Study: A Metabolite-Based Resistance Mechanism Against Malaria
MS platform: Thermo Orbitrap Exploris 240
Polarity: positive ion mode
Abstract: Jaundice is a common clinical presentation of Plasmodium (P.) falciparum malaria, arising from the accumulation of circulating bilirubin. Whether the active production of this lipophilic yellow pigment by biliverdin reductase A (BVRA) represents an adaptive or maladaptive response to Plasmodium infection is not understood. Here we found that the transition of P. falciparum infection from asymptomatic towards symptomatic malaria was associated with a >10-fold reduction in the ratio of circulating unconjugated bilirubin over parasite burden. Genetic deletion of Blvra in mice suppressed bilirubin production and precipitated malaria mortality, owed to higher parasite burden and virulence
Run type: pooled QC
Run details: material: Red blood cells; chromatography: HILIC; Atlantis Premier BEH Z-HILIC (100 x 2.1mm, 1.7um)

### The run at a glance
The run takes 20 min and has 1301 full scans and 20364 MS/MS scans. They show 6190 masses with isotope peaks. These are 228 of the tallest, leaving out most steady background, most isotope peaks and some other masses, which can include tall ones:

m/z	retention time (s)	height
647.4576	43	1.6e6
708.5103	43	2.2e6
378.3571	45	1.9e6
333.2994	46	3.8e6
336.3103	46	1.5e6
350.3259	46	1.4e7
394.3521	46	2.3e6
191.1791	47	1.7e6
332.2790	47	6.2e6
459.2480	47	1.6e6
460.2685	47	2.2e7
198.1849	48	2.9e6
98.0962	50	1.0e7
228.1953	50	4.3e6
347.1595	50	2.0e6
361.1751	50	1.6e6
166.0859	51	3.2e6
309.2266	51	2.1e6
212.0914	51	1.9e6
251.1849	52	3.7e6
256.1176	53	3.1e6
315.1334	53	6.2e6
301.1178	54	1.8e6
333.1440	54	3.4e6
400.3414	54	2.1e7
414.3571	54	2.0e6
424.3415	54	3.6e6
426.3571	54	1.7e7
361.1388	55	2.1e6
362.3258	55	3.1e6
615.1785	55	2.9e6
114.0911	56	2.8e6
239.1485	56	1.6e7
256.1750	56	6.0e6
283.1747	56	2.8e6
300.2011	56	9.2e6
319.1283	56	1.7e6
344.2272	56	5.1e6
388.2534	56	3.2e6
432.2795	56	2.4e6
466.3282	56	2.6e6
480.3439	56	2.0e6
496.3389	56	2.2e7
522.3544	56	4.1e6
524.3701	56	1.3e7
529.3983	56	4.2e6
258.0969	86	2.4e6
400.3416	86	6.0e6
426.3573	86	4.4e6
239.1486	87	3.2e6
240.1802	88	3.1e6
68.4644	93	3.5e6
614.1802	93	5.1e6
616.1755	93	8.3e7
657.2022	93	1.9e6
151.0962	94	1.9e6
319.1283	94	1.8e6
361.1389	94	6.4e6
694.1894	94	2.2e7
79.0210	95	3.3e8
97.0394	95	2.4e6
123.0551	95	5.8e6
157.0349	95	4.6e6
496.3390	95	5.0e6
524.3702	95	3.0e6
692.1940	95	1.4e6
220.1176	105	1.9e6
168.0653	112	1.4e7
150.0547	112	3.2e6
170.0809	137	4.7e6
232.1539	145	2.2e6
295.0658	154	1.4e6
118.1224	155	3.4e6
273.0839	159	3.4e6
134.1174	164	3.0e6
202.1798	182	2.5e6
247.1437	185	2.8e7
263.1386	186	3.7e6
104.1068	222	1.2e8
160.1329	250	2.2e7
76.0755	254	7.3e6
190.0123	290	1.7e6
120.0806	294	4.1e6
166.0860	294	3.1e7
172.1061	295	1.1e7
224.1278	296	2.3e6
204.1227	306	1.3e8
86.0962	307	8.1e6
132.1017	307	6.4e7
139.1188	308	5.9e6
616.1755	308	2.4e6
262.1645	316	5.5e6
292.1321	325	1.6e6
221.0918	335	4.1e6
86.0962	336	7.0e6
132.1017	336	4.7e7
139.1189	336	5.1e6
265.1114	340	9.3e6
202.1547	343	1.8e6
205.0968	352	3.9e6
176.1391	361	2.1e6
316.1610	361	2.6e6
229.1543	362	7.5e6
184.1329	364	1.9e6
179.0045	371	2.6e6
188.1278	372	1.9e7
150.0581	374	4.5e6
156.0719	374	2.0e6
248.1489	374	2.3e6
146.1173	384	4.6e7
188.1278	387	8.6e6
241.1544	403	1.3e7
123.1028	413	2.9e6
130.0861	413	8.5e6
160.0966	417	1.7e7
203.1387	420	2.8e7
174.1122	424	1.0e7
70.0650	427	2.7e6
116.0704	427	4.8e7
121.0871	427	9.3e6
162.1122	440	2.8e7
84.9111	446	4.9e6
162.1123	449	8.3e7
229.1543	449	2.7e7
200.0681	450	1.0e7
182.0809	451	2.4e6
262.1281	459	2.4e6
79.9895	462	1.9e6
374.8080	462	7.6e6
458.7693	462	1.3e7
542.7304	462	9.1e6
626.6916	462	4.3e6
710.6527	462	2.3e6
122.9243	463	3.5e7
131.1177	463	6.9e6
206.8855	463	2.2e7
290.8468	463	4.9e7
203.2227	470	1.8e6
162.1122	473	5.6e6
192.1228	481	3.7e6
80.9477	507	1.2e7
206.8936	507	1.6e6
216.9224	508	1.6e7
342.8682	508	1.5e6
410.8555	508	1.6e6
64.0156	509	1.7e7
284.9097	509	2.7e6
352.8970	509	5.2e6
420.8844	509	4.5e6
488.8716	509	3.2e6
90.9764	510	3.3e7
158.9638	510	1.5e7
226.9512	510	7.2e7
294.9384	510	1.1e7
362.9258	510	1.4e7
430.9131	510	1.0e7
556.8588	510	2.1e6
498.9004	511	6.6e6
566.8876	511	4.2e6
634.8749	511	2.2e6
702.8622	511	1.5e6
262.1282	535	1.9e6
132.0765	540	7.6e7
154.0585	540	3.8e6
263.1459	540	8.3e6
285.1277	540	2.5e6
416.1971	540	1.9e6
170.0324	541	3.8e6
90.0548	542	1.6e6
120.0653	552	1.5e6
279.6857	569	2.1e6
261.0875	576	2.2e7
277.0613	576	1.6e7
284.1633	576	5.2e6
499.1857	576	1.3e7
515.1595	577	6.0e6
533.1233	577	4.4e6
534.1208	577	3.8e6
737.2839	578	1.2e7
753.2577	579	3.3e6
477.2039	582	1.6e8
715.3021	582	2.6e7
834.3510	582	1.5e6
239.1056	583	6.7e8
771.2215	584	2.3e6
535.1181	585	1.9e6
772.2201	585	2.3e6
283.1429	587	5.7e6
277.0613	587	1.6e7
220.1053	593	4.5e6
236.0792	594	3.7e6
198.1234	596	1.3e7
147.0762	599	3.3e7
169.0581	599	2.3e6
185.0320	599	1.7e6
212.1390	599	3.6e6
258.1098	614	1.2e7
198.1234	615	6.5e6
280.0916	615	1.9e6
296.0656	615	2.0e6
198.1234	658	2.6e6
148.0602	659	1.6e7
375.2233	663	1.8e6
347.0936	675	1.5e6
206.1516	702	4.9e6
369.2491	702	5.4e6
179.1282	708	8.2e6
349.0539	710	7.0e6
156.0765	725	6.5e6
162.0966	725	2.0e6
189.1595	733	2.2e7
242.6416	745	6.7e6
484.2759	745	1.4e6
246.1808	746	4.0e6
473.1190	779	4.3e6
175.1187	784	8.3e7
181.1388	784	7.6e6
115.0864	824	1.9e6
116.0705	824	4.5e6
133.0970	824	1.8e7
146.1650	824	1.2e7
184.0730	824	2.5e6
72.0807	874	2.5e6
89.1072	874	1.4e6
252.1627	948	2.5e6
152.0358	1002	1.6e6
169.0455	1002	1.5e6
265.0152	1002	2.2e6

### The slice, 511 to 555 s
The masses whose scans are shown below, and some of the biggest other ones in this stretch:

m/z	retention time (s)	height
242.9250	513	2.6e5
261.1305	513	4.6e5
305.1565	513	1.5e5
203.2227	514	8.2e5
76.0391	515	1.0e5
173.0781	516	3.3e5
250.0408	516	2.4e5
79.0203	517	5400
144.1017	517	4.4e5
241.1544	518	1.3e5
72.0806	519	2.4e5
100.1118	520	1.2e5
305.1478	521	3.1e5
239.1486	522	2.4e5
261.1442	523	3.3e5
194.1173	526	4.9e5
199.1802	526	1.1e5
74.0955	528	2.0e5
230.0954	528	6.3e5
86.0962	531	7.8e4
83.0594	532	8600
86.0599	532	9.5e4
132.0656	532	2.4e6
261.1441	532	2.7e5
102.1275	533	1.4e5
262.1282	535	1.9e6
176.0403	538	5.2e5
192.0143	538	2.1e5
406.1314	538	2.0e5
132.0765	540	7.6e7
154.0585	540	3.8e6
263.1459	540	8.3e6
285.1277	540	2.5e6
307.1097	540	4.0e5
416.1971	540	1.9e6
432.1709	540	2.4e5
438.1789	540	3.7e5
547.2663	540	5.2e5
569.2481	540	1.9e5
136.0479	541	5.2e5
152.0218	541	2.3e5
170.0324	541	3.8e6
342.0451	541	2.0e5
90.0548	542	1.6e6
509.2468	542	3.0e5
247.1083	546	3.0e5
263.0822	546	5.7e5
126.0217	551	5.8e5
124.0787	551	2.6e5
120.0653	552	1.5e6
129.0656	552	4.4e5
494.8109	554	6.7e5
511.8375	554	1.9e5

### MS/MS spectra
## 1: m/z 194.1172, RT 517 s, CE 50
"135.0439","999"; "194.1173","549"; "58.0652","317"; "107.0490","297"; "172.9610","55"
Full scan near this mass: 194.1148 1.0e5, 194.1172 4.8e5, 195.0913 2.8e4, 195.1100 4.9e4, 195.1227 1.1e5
Tentatively (4-carboxyphenyl)methyl-trimethylazanium, C[N+](C)(C)Cc1ccc(C(=O)O)cc1 (C11H16NO2, [M]+). Confidence 0.58.
Possible structures for C11H16NO2 [M]+ (probability):
  (4-carboxyphenyl)methyl-trimethylazanium, C[N+](C)(C)Cc1ccc(C(=O)O)cc1 0.58
  (3-carboxyphenyl)methyl-trimethylazanium, C[N+](C)(C)Cc1cccc(C(=O)O)c1 0.06
  other 0.36
Peaks:
  m/z 58.0652 C3H8N+
  m/z 107.0490 C7H7O+
  m/z 135.0439 C8H7O2+
  m/z 194.1173 C11H16NO2+ precursor

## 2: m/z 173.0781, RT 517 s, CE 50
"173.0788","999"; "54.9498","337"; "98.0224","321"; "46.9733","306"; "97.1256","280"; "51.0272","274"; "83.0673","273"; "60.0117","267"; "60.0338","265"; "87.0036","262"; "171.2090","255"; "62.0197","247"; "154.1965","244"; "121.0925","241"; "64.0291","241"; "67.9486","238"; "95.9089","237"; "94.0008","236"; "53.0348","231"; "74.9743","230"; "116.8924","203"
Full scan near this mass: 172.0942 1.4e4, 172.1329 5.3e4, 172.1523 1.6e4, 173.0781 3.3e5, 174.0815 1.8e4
Ion formula C6H14NaO4+; adduct and structure open. Another ion of the same compound would help confirm this. Some main peaks are unassigned, so the spectrum may be mixed.

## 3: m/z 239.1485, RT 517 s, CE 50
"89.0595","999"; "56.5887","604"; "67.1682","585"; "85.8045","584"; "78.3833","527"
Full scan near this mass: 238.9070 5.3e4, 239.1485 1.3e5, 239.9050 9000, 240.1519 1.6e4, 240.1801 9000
Ion formula C10H23O6+; adduct and structure open. A better scan would help confirm this. Some main peaks are unassigned, so the spectrum may be mixed.

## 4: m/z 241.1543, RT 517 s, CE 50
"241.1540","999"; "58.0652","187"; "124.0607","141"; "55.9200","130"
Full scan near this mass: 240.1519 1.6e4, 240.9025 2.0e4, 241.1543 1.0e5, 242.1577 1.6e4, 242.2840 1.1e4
Ion formula probably C12H21N2O3+.

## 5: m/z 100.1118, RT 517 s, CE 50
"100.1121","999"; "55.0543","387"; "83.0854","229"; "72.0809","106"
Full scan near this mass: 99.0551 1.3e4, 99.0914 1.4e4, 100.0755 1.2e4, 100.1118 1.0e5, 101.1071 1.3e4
C6H14N+; most likely C6H13N as [M+H]+. No structure assigned. Confidence 0.88.
Possible structures for C6H13N [M+H]+ (probability):
  Cyclohexylamine, NC1CCCCC1 0.12
  2,2,3,3-tetramethylaziridine, CC1(C)NC1(C)C 0.04
  other 0.84
Peaks:
  m/z 55.0543 C4H7+
  m/z 72.0809 C4H10N+
  m/z 83.0854 C6H11+
  m/z 100.1121 C6H14N+ precursor

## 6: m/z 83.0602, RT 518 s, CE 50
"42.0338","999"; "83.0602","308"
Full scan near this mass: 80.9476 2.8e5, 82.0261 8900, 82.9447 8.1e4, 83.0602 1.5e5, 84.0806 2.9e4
Ion formula C4H7N2+; adduct and structure open. A better scan would help confirm this. Confidence 0.98.
Peaks:
  m/z 42.0338 C2H4N+
  m/z 83.0602 C4H7N2+ precursor

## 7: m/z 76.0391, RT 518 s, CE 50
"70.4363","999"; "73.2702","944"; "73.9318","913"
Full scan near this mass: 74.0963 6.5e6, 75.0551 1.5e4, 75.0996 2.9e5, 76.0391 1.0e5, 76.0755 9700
Ion formula probably C2H6NO2+. A better scan would help confirm this. Some main peaks are unassigned, so the spectrum may be mixed.

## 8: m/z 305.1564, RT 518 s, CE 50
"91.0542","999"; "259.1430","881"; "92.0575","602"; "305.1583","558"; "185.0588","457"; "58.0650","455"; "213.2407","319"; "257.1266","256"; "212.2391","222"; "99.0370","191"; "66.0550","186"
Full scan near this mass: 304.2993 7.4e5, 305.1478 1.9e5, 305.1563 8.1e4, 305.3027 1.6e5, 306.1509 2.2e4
No annotation. The spectrum may be mixed.

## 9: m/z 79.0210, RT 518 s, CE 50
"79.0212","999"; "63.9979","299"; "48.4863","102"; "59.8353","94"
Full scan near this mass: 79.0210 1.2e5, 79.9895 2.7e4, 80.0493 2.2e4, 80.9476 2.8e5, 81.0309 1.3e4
Likely Dimethyl sulfoxide, C[S+](C)[O-] (C2H6OS, [M+H]+). A better scan would help confirm this. Confidence 0.83.
Possible structures for C2H6OS [M+H]+ (probability):
  Dimethyl sulfoxide, C[S+](C)[O-] 0.83
  2-Mercaptoethanol, OCCS 0.03
  other 0.14

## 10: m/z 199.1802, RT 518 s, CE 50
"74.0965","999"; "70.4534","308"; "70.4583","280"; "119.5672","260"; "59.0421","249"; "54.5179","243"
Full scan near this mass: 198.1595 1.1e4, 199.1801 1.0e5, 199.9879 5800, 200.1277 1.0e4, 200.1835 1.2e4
Ion formula C11H23N2O+; adduct and structure open. A better scan would help confirm this. Some main peaks are unassigned, so the spectrum may be mixed.

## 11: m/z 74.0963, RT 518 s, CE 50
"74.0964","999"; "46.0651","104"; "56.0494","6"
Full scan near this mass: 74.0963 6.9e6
Ion formula C4H12N+; adduct and structure open. May be an in-source fragment. Confidence 1.00.
Peaks:
  m/z 46.0651 C2H8N+
  m/z 74.0964 C4H12N+ precursor

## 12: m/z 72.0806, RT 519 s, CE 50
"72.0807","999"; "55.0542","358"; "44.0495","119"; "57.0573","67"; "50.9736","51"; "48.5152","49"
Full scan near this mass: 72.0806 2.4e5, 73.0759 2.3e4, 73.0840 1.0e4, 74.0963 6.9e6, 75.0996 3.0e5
C4H10N+; most likely C4H9N as [M+H]+. No structure assigned. Confidence 0.90.
Possible structures (probability):
  Pyrrolidine, C1CCNC1 as [M+H]+ 0.21
  1-amino-2-methylpropan-2-ol, CC(C)(O)CN as [M+H-H2O]+ 0.05
  other 0.74
Peaks:
  m/z 44.0495 C2H6N+
  m/z 55.0542 C4H7+
  m/z 72.0807 C4H10N+ precursor

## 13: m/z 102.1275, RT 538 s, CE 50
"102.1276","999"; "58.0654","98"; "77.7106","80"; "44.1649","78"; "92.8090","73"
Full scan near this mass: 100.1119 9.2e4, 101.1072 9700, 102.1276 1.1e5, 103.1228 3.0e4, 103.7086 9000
Ion formula C6H16N+; adduct and structure open. A better scan would help confirm this.

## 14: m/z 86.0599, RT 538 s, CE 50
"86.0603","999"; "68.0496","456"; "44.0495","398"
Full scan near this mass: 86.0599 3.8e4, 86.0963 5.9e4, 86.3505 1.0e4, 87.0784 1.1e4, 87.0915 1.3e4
C4H8NO+; most likely C4H7NO as [M+H]+. No structure assigned. Confidence 0.77. The spectrum may be mixed.
Peaks:
  m/z 44.0495 C2H6N+
  m/z 68.0496 C4H6N+
  m/z 86.0603 C4H8NO+ precursor

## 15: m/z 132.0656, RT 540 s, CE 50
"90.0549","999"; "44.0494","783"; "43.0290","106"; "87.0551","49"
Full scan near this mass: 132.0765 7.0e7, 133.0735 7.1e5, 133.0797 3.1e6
Tentatively N-acetylalanine, CC(=O)NC(C)C(=O)O (C5H9NO3, [M+H]+). Confidence 0.61. The spectrum may be mixed.
Possible structures for C5H9NO3 [M+H]+ (probability):
  N-acetylalanine, CC(=O)NC(C)C(=O)O 0.61
  other 0.39
Peaks:
  m/z 44.0494 C2H6N+
  m/z 90.0549 C3H8NO2+

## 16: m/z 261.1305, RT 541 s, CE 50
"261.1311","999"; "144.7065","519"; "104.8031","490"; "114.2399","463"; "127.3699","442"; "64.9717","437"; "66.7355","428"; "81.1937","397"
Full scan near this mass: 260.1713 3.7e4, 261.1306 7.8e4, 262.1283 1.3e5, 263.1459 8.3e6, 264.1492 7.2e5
Ion formula C10H22NaO6+; adduct and structure open. Another ion of the same compound would help confirm this. Some main peaks are unassigned, so the spectrum may be mixed.

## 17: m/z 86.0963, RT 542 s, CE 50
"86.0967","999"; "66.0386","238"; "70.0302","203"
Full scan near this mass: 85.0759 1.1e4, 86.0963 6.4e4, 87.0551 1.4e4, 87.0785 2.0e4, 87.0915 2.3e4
Ion formula C5H12N+; adduct and structure open. A better scan would help confirm this.

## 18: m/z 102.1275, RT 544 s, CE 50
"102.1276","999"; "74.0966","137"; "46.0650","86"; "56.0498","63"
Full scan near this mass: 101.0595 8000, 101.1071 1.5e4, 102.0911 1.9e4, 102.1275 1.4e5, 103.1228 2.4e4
C6H16N+; most likely C6H15N as [M+H]+. No structure assigned. Confidence 0.85.
Possible structures for C6H15N [M+H]+ (probability):
  Triethylamine, CCN(CC)CC 0.48
  hexylamine, CCCCCCN 0.06
  other 0.46
Peaks:
  m/z 46.0650 C2H8N+
  m/z 74.0966 C4H12N+
  m/z 102.1276 C6H16N+ precursor

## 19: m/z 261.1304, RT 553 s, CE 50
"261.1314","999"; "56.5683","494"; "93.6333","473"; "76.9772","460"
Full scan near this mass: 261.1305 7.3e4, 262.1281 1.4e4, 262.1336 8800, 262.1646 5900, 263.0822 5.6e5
Ion formula C10H22NaO6+; adduct and structure open. Another ion of the same compound would help confirm this. Some main peaks are unassigned, so the spectrum may be mixed.

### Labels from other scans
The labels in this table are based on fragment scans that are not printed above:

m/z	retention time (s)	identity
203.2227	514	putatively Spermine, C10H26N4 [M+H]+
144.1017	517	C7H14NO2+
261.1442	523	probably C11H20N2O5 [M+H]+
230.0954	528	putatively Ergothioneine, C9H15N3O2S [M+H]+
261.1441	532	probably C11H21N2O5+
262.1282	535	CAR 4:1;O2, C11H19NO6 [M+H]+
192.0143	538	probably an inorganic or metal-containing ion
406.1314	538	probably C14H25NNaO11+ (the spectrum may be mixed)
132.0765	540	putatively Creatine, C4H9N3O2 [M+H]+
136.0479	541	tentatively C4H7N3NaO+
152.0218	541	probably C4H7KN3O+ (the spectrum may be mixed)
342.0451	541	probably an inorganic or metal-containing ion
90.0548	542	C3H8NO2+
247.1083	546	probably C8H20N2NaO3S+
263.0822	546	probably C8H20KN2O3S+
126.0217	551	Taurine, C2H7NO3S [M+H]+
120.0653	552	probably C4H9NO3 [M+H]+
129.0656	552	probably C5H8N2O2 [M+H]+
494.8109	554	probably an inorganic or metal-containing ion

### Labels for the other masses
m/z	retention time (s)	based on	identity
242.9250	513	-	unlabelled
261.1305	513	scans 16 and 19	probably C10H22NaO6+ (the spectrum may be mixed)
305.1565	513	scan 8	unlabelled
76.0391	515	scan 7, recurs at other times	tentatively C2H6NO2+ (the spectrum may be mixed) (perhaps background, or a peak's tail)
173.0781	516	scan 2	probably C6H14NaO4+ (the spectrum may be mixed)
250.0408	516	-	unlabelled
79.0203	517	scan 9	likely Dimethyl sulfoxide, C2H6OS [M+H]+, usually a lab contaminant
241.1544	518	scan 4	tentatively C12H21N2O3+
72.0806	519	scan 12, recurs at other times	probably C4H9N [M+H]+ (perhaps background, or a peak's tail)
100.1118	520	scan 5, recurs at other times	probably C6H13N [M+H]+ (perhaps background, or a peak's tail)
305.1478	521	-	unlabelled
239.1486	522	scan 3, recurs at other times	probably C10H23O6+ (the spectrum may be mixed) (perhaps background, or a peak's tail)
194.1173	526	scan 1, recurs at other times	tentatively (4-carboxyphenyl)methyl-trimethylazanium, C11H16NO2 [M]+, usually a lab contaminant (perhaps background, or a peak's tail)
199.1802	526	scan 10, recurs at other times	probably C11H23N2O+ (the spectrum may be mixed) (perhaps background, or a peak's tail)
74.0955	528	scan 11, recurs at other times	C4H12N+ (perhaps background, or a peak's tail)
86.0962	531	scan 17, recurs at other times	probably C5H12N+ (perhaps background, or a peak's tail)
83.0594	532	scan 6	probably C4H7N2+
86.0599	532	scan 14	probably C4H7NO [M+H]+ (the spectrum may be mixed)
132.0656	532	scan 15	tentatively N-acetylalanine, C5H9NO3 [M+H]+ (the spectrum may be mixed)
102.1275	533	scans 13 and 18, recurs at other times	probably C6H15N [M+H]+ (perhaps background, or a peak's tail)
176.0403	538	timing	probably [M+2Na-H]+ of the molecule that gives 132.0765 (putatively Creatine)
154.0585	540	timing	probably [M+Na]+ of the molecule that gives 132.0765 (putatively Creatine)
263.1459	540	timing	probably [2M+H]+ of the molecule that gives 132.0765 (putatively Creatine)
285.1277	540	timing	probably [2M+Na]+ of the molecule that gives 132.0765 (putatively Creatine)
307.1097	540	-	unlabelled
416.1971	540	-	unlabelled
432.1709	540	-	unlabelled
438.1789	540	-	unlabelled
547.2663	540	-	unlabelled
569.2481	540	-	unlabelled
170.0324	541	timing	probably [M+K]+ of the molecule that gives 132.0765 (putatively Creatine)
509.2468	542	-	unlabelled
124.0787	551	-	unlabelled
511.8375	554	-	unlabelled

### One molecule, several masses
- At 540 s, 6 masses probably come from one molecule, putatively Creatine (C4H9N3O2): 132.0765 [M+H]+, 154.0585 [M+Na]+, 170.0324 [M+K]+, 176.0403 [M+2Na-H]+, 263.1459 [2M+H]+ and 285.1277 [2M+Na]+.